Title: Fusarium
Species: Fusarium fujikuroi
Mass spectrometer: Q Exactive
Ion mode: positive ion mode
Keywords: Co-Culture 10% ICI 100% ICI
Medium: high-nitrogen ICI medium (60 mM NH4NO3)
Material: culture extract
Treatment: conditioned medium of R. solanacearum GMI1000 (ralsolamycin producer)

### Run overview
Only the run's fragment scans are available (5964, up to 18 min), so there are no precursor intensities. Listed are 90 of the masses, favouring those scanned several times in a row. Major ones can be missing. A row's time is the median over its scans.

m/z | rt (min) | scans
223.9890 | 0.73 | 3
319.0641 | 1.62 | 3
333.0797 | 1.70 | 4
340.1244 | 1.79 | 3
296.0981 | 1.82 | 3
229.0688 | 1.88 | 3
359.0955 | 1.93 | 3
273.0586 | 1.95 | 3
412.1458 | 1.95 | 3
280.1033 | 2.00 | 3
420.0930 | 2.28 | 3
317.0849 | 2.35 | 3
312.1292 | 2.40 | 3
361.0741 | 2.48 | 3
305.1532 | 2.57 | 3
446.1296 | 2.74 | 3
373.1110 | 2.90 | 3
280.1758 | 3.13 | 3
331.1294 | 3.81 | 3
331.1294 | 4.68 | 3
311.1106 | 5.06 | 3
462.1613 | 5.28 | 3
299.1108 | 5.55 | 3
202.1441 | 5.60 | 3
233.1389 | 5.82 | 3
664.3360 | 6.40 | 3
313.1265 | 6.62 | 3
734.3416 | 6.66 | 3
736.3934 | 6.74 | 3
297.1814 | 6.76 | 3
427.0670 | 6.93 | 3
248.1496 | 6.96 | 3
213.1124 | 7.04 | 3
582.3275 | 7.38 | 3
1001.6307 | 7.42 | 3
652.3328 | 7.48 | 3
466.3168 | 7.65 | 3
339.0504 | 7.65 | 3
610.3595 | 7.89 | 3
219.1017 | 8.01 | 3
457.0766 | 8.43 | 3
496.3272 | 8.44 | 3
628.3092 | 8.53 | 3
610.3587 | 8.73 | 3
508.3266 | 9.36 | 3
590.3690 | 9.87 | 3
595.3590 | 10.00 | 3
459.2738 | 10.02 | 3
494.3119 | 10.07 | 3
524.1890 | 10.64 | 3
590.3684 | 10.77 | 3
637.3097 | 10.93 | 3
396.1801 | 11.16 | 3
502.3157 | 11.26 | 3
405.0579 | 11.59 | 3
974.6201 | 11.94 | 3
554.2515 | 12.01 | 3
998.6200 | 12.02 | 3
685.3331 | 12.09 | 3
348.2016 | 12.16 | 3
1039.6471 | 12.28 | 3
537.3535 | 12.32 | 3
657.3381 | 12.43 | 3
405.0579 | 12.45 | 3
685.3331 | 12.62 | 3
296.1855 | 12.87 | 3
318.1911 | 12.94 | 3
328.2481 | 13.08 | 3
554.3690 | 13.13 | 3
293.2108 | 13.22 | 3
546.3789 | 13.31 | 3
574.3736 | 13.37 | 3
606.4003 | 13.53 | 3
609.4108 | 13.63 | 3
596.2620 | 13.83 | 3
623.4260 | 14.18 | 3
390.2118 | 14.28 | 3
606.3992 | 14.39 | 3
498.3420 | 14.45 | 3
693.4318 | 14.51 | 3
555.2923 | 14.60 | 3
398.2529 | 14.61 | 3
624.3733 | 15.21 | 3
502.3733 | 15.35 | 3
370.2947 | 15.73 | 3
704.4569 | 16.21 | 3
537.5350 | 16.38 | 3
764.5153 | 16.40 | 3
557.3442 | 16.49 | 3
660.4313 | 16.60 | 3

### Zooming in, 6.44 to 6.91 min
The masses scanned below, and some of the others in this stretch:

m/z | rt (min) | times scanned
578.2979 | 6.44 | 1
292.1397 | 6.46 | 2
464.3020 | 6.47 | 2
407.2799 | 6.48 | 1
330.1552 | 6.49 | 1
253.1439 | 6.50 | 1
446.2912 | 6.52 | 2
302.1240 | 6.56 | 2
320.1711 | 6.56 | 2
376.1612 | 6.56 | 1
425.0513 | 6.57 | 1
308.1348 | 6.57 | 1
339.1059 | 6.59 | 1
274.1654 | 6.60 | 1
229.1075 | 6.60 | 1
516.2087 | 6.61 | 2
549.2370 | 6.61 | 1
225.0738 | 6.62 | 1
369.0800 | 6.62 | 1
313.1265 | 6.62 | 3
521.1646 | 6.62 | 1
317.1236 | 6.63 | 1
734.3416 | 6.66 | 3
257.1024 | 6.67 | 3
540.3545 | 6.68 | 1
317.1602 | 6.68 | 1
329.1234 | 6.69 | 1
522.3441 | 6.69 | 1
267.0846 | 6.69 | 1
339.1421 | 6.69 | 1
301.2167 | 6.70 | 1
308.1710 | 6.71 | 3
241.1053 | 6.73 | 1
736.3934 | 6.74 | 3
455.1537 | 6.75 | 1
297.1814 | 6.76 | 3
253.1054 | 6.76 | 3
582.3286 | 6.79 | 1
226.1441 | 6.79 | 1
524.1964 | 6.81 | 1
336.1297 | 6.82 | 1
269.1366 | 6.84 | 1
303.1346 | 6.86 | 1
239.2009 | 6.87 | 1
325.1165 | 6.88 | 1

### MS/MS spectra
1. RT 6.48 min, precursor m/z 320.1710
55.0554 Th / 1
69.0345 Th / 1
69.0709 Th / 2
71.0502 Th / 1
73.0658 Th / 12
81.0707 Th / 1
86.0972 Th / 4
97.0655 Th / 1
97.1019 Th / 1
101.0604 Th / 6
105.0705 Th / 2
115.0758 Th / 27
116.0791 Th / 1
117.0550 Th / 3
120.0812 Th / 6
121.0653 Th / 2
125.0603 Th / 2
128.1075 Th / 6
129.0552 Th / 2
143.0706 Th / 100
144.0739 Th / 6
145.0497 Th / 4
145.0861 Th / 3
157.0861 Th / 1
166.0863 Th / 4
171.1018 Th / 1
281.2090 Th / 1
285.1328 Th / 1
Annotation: C14H26NO7+; most likely C14H22O7 as [M+NH4]+. No structure assigned. (p = 0.84).
Peak formulas, by exact mass: m/z 115.0758 C6H11O2+ | m/z 101.0604 C5H9O2+ | m/z 73.0658 C4H9O+

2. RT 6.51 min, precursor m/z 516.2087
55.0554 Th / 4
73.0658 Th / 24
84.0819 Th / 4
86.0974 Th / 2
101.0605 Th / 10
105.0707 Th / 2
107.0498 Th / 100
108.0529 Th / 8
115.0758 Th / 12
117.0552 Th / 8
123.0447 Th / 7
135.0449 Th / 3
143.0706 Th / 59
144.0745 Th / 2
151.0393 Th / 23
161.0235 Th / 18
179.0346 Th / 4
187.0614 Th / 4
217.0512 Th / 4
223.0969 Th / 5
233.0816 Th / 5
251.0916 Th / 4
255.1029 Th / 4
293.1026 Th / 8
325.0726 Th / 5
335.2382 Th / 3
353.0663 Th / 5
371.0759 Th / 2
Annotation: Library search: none. No confident formula. Fragments with one fitting formula: 123.0447 C7H7O2+, 117.0552 C5H9O3+, 115.0758 C6H11O2+, 107.0498 C7H7O+, 101.0605 C5H9O2+.

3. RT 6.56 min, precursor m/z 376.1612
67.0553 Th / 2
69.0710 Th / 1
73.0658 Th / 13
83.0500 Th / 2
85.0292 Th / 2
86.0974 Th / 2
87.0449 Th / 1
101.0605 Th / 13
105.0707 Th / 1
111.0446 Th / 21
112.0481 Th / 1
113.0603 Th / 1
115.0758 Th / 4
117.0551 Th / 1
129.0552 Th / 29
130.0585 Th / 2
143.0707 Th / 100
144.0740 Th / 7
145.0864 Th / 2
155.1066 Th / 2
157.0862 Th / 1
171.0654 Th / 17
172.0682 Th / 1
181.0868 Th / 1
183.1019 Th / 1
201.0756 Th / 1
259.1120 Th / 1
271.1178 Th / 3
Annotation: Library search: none. Candidate ion formulas, none certain: C16H26NO9+, score 0.32. Fragments with one fitting formula: 129.0552 C6H9O3+, 111.0446 C6H7O2+, 101.0605 C5H9O2+.

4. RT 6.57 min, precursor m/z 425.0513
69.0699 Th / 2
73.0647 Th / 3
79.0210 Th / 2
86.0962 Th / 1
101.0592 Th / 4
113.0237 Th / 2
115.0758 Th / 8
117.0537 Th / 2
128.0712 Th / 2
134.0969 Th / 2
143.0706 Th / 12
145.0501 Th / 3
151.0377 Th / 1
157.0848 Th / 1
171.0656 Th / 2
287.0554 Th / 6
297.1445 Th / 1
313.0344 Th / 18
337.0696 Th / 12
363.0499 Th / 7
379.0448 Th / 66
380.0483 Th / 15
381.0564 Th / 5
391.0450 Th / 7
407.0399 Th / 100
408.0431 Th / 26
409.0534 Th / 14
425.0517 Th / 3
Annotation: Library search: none. Candidate ion formulas, none certain: C21H13O10+, score 0.85. Under C21H13O10+: fragments: 407.0399 C21H11O9+, 379.0448 C20H11O8+, 363.0499 C20H11O7+, 313.0344 C16H9O7+.

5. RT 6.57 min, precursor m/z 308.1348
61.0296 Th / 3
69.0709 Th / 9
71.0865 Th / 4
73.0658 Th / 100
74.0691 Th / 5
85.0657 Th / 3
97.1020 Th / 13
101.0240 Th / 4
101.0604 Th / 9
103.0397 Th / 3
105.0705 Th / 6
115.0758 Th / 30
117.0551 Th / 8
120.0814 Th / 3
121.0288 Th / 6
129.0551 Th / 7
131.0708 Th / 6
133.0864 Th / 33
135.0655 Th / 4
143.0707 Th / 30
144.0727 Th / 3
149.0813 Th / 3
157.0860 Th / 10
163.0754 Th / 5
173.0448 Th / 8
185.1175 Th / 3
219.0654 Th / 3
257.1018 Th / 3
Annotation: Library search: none. No confident formula. Fragments with one fitting formula: 133.0864 C6H13O3+, 131.0708 C6H11O3+, 129.0551 C6H9O3+, 117.0551 C5H9O3+, 115.0758 C6H11O2+, 105.0705 C8H9+, 101.0604 C5H9O2+, 97.1020 C7H13+.

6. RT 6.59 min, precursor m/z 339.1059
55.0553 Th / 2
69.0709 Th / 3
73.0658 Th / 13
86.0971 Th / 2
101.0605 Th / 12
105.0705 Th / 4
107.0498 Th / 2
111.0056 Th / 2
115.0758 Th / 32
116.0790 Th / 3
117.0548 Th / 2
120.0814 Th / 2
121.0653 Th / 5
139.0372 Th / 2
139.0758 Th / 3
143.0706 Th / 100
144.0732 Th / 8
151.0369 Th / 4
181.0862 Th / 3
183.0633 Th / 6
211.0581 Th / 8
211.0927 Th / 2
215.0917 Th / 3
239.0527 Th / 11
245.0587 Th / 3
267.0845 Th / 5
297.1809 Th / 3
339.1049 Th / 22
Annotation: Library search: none. Candidate ion formulas, none certain: C14H20NaO8+, score 0.13. Fragments with one fitting formula: 121.0653 C8H9O+, 115.0758 C6H11O2+, 101.0605 C5H9O2+.

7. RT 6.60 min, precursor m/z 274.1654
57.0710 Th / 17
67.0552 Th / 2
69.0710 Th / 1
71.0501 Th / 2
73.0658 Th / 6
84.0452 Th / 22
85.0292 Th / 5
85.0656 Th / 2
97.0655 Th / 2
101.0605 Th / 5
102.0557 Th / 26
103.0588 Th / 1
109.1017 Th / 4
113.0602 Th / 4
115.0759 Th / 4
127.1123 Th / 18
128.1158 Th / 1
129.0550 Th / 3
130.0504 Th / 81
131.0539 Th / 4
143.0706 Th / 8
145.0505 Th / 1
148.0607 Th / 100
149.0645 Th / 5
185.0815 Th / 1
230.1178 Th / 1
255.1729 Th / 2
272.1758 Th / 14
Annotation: C13H23NO5, seen as [M+H]+. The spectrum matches Glu-C8:0, CCCCCCCC(=O)NC(CCC(=O)O)C(=O)O (MSI level 2).
Peak formulas, by exact mass: m/z 148.0607 C5H10NO4+ from *NC(CCC(=O)O)C(=O)O | m/z 130.0504 C5H8NO3+ (loss of C8H16O2) | m/z 127.1123 C8H15O+ from *C(=O)CCCCCCC | m/z 109.1017 C8H13+ (loss of C5H11NO5) | m/z 102.0557 C4H8NO2+ (loss of C9H16O3) | m/z 84.0452 C4H6NO+ (loss of C9H18O4) | m/z 67.0552 C5H7+ | m/z 57.0710 C4H9+ from *CCCC

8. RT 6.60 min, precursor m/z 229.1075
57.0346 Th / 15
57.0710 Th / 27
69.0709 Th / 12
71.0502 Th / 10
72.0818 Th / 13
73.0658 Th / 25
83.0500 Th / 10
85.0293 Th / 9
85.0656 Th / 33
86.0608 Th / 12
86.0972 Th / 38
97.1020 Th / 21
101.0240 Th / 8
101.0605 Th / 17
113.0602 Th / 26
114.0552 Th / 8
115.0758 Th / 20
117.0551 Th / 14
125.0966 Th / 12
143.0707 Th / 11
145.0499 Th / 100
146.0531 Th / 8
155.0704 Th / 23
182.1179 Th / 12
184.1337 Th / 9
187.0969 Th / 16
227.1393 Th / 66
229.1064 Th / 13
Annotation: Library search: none. No confident formula. Precursor loses C2H2O to 187.0969. Fragments with one fitting formula: 125.0966 C8H13O+, 117.0551 C5H9O3+, 115.0758 C6H11O2+, 113.0602 C6H9O2+, 101.0605 C5H9O2+, 101.0240 C4H5O3+, 97.1020 C7H13+, 86.0972 C5H12N+, 86.0608 C4H8NO+, 85.0656 C5H9O+, 85.0293 C4H5O2+, 83.0500 C5H7O+.

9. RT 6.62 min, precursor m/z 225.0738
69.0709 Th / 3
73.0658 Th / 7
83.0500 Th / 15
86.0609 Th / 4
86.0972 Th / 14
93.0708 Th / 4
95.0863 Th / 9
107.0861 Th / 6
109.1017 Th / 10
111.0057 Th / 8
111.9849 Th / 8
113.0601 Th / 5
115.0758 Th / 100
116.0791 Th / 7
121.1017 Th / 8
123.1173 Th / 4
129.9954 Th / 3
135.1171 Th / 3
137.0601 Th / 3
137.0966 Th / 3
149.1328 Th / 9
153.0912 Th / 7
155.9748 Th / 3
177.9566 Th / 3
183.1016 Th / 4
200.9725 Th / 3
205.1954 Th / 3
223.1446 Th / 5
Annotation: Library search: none. No confident formula. Fragments with one fitting formula: 115.0758 C6H11O2+, 95.0863 C7H11+, 83.0500 C5H7O+.

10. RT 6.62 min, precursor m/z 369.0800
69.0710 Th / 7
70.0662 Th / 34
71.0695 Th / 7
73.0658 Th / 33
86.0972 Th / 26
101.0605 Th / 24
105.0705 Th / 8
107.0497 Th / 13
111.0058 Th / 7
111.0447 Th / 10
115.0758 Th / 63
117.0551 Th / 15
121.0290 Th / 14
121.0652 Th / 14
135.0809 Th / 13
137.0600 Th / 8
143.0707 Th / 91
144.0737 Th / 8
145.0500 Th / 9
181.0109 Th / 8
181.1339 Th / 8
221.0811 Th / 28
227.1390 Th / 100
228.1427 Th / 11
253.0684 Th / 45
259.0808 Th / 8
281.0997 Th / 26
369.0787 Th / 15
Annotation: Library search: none. No confident formula. Fragments with one fitting formula: 135.0809 C9H11O+, 121.0652 C8H9O+, 117.0551 C5H9O3+, 115.0758 C6H11O2+, 111.0447 C6H7O2+, 107.0497 C7H7O+, 105.0705 C8H9+, 101.0605 C5H9O2+, 86.0972 C5H12N+.

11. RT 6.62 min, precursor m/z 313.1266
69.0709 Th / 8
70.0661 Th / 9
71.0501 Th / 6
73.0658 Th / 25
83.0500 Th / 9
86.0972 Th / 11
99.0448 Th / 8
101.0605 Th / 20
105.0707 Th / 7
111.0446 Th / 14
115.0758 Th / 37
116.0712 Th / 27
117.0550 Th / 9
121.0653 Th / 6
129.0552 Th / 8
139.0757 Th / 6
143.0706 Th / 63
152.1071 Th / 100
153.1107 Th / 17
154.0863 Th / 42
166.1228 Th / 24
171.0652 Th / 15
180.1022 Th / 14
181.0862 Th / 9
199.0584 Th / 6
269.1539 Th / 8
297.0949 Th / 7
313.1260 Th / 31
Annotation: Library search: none. No confident formula. Fragments with one fitting formula: 129.0552 C6H9O3+, 121.0653 C8H9O+, 117.0550 C5H9O3+, 116.0712 C5H10NO2+, 115.0758 C6H11O2+, 111.0446 C6H7O2+, 105.0707 C8H9+, 101.0605 C5H9O2+, 99.0448 C5H7O2+, 86.0972 C5H12N+, 83.0500 C5H7O+.

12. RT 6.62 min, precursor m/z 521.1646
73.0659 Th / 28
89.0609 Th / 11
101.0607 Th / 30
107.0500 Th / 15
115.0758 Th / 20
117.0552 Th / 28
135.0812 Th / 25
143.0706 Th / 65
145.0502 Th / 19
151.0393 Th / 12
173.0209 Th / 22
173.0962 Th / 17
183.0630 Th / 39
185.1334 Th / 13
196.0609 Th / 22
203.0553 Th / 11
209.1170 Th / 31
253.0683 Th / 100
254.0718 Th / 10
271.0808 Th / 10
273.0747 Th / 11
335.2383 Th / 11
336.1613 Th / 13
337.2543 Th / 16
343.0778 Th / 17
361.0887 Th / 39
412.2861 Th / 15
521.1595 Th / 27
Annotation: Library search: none. No confident formula. Fragments with one fitting formula: 145.0502 C6H9O4+, 135.0812 C9H11O+, 117.0552 C5H9O3+, 115.0758 C6H11O2+, 107.0500 C7H7O+, 101.0607 C5H9O2+.

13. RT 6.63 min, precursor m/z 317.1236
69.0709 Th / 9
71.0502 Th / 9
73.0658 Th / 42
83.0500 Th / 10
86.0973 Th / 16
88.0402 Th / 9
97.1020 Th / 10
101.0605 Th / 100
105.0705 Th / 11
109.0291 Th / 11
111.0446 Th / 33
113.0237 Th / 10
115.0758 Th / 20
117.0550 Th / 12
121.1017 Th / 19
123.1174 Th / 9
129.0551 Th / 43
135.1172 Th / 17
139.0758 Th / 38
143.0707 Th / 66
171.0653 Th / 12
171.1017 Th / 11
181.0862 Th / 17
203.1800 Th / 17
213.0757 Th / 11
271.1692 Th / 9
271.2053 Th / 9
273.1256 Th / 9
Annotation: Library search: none. No confident formula. Fragments with one fitting formula: 129.0551 C6H9O3+, 123.1174 C9H15+, 121.1017 C9H13+, 117.0550 C5H9O3+, 115.0758 C6H11O2+, 113.0237 C5H5O3+, 111.0446 C6H7O2+, 109.0291 C6H5O2+, 105.0705 C8H9+, 101.0605 C5H9O2+, 97.1020 C7H13+, 88.0402 C3H6NO2+, 86.0973 C5H12N+, 83.0500 C5H7O+.

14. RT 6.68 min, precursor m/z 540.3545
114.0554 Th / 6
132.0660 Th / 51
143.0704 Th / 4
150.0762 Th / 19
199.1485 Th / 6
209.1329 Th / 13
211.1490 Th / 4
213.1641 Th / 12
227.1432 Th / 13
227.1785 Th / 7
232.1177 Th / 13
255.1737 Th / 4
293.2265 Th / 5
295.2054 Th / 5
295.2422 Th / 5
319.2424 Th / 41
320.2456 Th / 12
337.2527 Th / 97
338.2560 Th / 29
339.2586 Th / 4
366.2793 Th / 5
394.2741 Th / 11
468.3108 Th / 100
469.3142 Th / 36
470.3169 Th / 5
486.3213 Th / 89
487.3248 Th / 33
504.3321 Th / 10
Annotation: Level 3: related to the [M+H]+ ion of Glu-CA, CC(CCC(=O)NC(CCC(=O)O)C(=O)O)C1CCC2C3C(O)CC4CC(O)CCC4(C)C3CC(O)C12C, with +H2 (+2.0157 Da). Formula C29H49NO8, [M+H]+. Treat the relationship as a lead only.
Peak formulas, by exact mass: m/z 504.3321 C29H46NO6+ (loss of 2 H2O) | m/z 486.3213 C29H44NO5+ (loss of 3 H2O) | m/z 295.2422 C22H31+ | m/z 295.2054 C21H27O+ | m/z 293.2265 C22H29+ | m/z 227.1432 C16H19O+ | m/z 213.1641 C16H21+ | m/z 211.1490 C16H19+ | m/z 209.1329 C16H17+ | m/z 199.1485 C15H19+ | m/z 150.0762 C5H12NO4+ | m/z 132.0660 C5H10NO3+

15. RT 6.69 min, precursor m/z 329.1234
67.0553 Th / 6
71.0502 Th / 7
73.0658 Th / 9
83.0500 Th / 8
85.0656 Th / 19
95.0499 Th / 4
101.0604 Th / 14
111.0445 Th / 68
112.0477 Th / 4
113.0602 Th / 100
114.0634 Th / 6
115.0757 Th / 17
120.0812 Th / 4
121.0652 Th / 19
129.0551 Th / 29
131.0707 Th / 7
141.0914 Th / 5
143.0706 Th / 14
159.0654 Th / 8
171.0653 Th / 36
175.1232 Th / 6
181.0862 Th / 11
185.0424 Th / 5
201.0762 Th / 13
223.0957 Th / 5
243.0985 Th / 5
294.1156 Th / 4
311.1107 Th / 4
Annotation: C15H21O8+; most likely C15H20O8 as [M+H]+. No structure assigned. (p = 0.76).
Peak formulas, by exact mass: m/z 201.0762 C9H13O5+ (loss of C6H8O3) | m/z 181.0862 C10H13O3+ (loss of C5H8O5) | m/z 171.0653 C8H11O4+ (loss of C7H10O4) | m/z 159.0654 C7H11O4+ (loss of C8H10O4) | m/z 141.0914 C8H13O2+ (loss of C7H8O6) | m/z 131.0707 C6H11O3+ (loss of C9H10O5) | m/z 129.0551 C6H9O3+ | m/z 121.0652 C8H9O+ | m/z 115.0757 C6H11O2+ | m/z 113.0602 C6H9O2+ | m/z 111.0445 C6H7O2+ | m/z 101.0604 C5H9O2+ | m/z 95.0499 C6H7O+ | m/z 85.0656 C5H9O+ | m/z 83.0500 C5H7O+ | m/z 73.0658 C4H9O+ | m/z 71.0502 C4H7O+ | m/z 67.0553 C5H7+

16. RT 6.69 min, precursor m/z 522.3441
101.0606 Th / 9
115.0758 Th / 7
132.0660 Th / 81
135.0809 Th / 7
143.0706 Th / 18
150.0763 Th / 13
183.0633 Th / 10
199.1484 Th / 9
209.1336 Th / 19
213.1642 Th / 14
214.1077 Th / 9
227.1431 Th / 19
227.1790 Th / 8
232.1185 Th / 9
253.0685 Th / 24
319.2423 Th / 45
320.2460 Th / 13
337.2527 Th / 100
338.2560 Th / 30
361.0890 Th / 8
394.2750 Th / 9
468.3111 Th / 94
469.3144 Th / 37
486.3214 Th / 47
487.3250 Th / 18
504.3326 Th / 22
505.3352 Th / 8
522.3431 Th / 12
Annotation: Appears at about the same time as scan 14, and together they fit one molecule, C29H49NO8, as [M+H]+ there and [M+H-H2O]+ here. That would make the ion C29H48NO7+.
Peak formulas, by exact mass: m/z 522.3431 C29H48NO7+ precursor | m/z 486.3214 C29H44NO5+ (loss of 2 H2O) | m/z 468.3111 C29H42NO4+ (loss of 3 H2O) | m/z 227.1431 C16H19O+ | m/z 214.1077 C10H16NO4+ | m/z 213.1642 C16H21+ | m/z 209.1336 C16H17+ | m/z 199.1484 C15H19+ | m/z 135.0809 C9H11O+ | m/z 132.0660 C5H10NO3+

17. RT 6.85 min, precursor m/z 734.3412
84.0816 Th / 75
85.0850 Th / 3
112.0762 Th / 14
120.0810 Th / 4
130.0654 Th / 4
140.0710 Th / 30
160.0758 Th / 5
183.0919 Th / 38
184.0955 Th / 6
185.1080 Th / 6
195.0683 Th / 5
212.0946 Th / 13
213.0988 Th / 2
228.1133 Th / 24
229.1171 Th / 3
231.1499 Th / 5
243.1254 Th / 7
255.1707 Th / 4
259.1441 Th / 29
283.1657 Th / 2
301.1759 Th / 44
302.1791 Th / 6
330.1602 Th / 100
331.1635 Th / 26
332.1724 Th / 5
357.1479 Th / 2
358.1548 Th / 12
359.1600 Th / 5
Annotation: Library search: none. No confident formula. Fragments with one fitting formula: 140.0710 C7H10NO2+, 112.0762 C6H10NO+, 84.0816 C5H10N+.

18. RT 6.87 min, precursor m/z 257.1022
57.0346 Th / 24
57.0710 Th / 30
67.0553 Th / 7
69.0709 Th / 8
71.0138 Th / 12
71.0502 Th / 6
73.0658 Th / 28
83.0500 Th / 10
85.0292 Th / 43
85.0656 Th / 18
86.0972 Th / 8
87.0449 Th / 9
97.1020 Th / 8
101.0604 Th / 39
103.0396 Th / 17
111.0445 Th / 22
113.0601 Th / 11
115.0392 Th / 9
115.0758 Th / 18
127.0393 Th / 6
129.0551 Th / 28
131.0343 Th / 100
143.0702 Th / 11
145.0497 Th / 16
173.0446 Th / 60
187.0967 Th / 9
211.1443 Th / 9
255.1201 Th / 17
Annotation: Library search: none. Candidate ion formulas, none certain: C12H17O6+, score 0.57. Top candidate: [M+H]+ of C12H16O6. Under C12H17O6+: assigned ions: 187.0967 C9H15O4+, 173.0446 C7H9O5+, 145.0497 C6H9O4+, 131.0343 C5H7O4+, 129.0551 C6H9O3+, 127.0393 C6H7O3+, 115.0758 C6H11O2+, 115.0392 C5H7O3+, 113.0601 C6H9O2+, 111.0445 C6H7O2+, 103.0396 C4H7O3+, 101.0604 C5H9O2+, 97.1020 C7H13+, 87.0449 C4H7O2+, 85.0656 C5H9O+, 85.0292 C4H5O2+, 83.0500 C5H7O+, 73.0658 C4H9O+, 71.0502 C4H7O+, 71.0138 C3H3O2+, 69.0709 C5H9+, 67.0553 C5H7+, 57.0710 C4H9+, 57.0346 C3H5O+. Precursor loses C6H10O4 to 111.0445.

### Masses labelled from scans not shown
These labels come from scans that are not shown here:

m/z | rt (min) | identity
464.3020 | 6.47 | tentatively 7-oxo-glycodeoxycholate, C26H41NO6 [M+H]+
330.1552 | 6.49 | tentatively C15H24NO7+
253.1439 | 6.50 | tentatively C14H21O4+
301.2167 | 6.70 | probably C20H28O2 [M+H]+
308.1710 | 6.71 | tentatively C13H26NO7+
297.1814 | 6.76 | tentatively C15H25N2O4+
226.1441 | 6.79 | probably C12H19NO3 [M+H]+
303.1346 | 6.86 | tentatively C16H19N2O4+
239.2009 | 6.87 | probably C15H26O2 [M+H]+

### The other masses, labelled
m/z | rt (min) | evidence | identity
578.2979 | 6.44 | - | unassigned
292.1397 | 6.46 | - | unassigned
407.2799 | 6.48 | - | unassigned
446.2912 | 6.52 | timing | probably [M+H-H2O]+ of the molecule that gives 464.3020 (tentatively 7-oxo-glycodeoxycholate)
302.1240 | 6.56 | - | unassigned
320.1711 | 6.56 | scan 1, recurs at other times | probably C14H22O7 [M+NH4]+ (perhaps background, or a peak's tail)
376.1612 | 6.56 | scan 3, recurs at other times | unassigned (perhaps background, or a peak's tail)
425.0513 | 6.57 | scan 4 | unassigned
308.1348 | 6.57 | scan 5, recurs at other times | unassigned (perhaps background, or a peak's tail)
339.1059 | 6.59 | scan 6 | unassigned
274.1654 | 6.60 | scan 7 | putatively Glu-C8:0, C13H23NO5 [M+H]+
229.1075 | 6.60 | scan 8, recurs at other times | unassigned (perhaps background, or a peak's tail)
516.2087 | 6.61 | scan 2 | unassigned
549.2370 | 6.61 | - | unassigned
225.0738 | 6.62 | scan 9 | unassigned
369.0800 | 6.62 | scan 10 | unassigned
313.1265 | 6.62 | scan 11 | unassigned
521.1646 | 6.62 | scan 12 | unassigned
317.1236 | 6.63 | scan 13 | unassigned
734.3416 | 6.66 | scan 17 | unassigned
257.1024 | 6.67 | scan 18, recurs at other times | unassigned (perhaps background, or a peak's tail)
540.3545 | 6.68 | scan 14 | probably C29H49NO8 [M+H]+
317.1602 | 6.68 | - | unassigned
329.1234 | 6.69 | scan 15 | probably C15H20O8 [M+H]+
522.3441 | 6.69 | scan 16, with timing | probably [M+H-H2O]+ of the molecule that gives 540.3545 (C29H49NO8)
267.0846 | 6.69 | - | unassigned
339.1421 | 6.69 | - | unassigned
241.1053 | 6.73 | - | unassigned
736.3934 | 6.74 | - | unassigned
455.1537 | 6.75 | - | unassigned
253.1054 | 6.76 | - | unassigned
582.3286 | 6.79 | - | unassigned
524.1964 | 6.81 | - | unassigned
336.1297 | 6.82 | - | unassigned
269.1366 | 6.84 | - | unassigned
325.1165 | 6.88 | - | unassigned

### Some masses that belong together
- At 6.47 min, 2 masses probably come from one molecule, tentatively 7-oxo-glycodeoxycholate (C26H41NO6): 464.3020 [M+H]+ and 446.2912 [M+H-H2O]+.
- At 6.68 min, 2 masses probably come from one molecule, C29H49NO8: 540.3545 [M+H]+ and 522.3441 [M+H-H2O]+.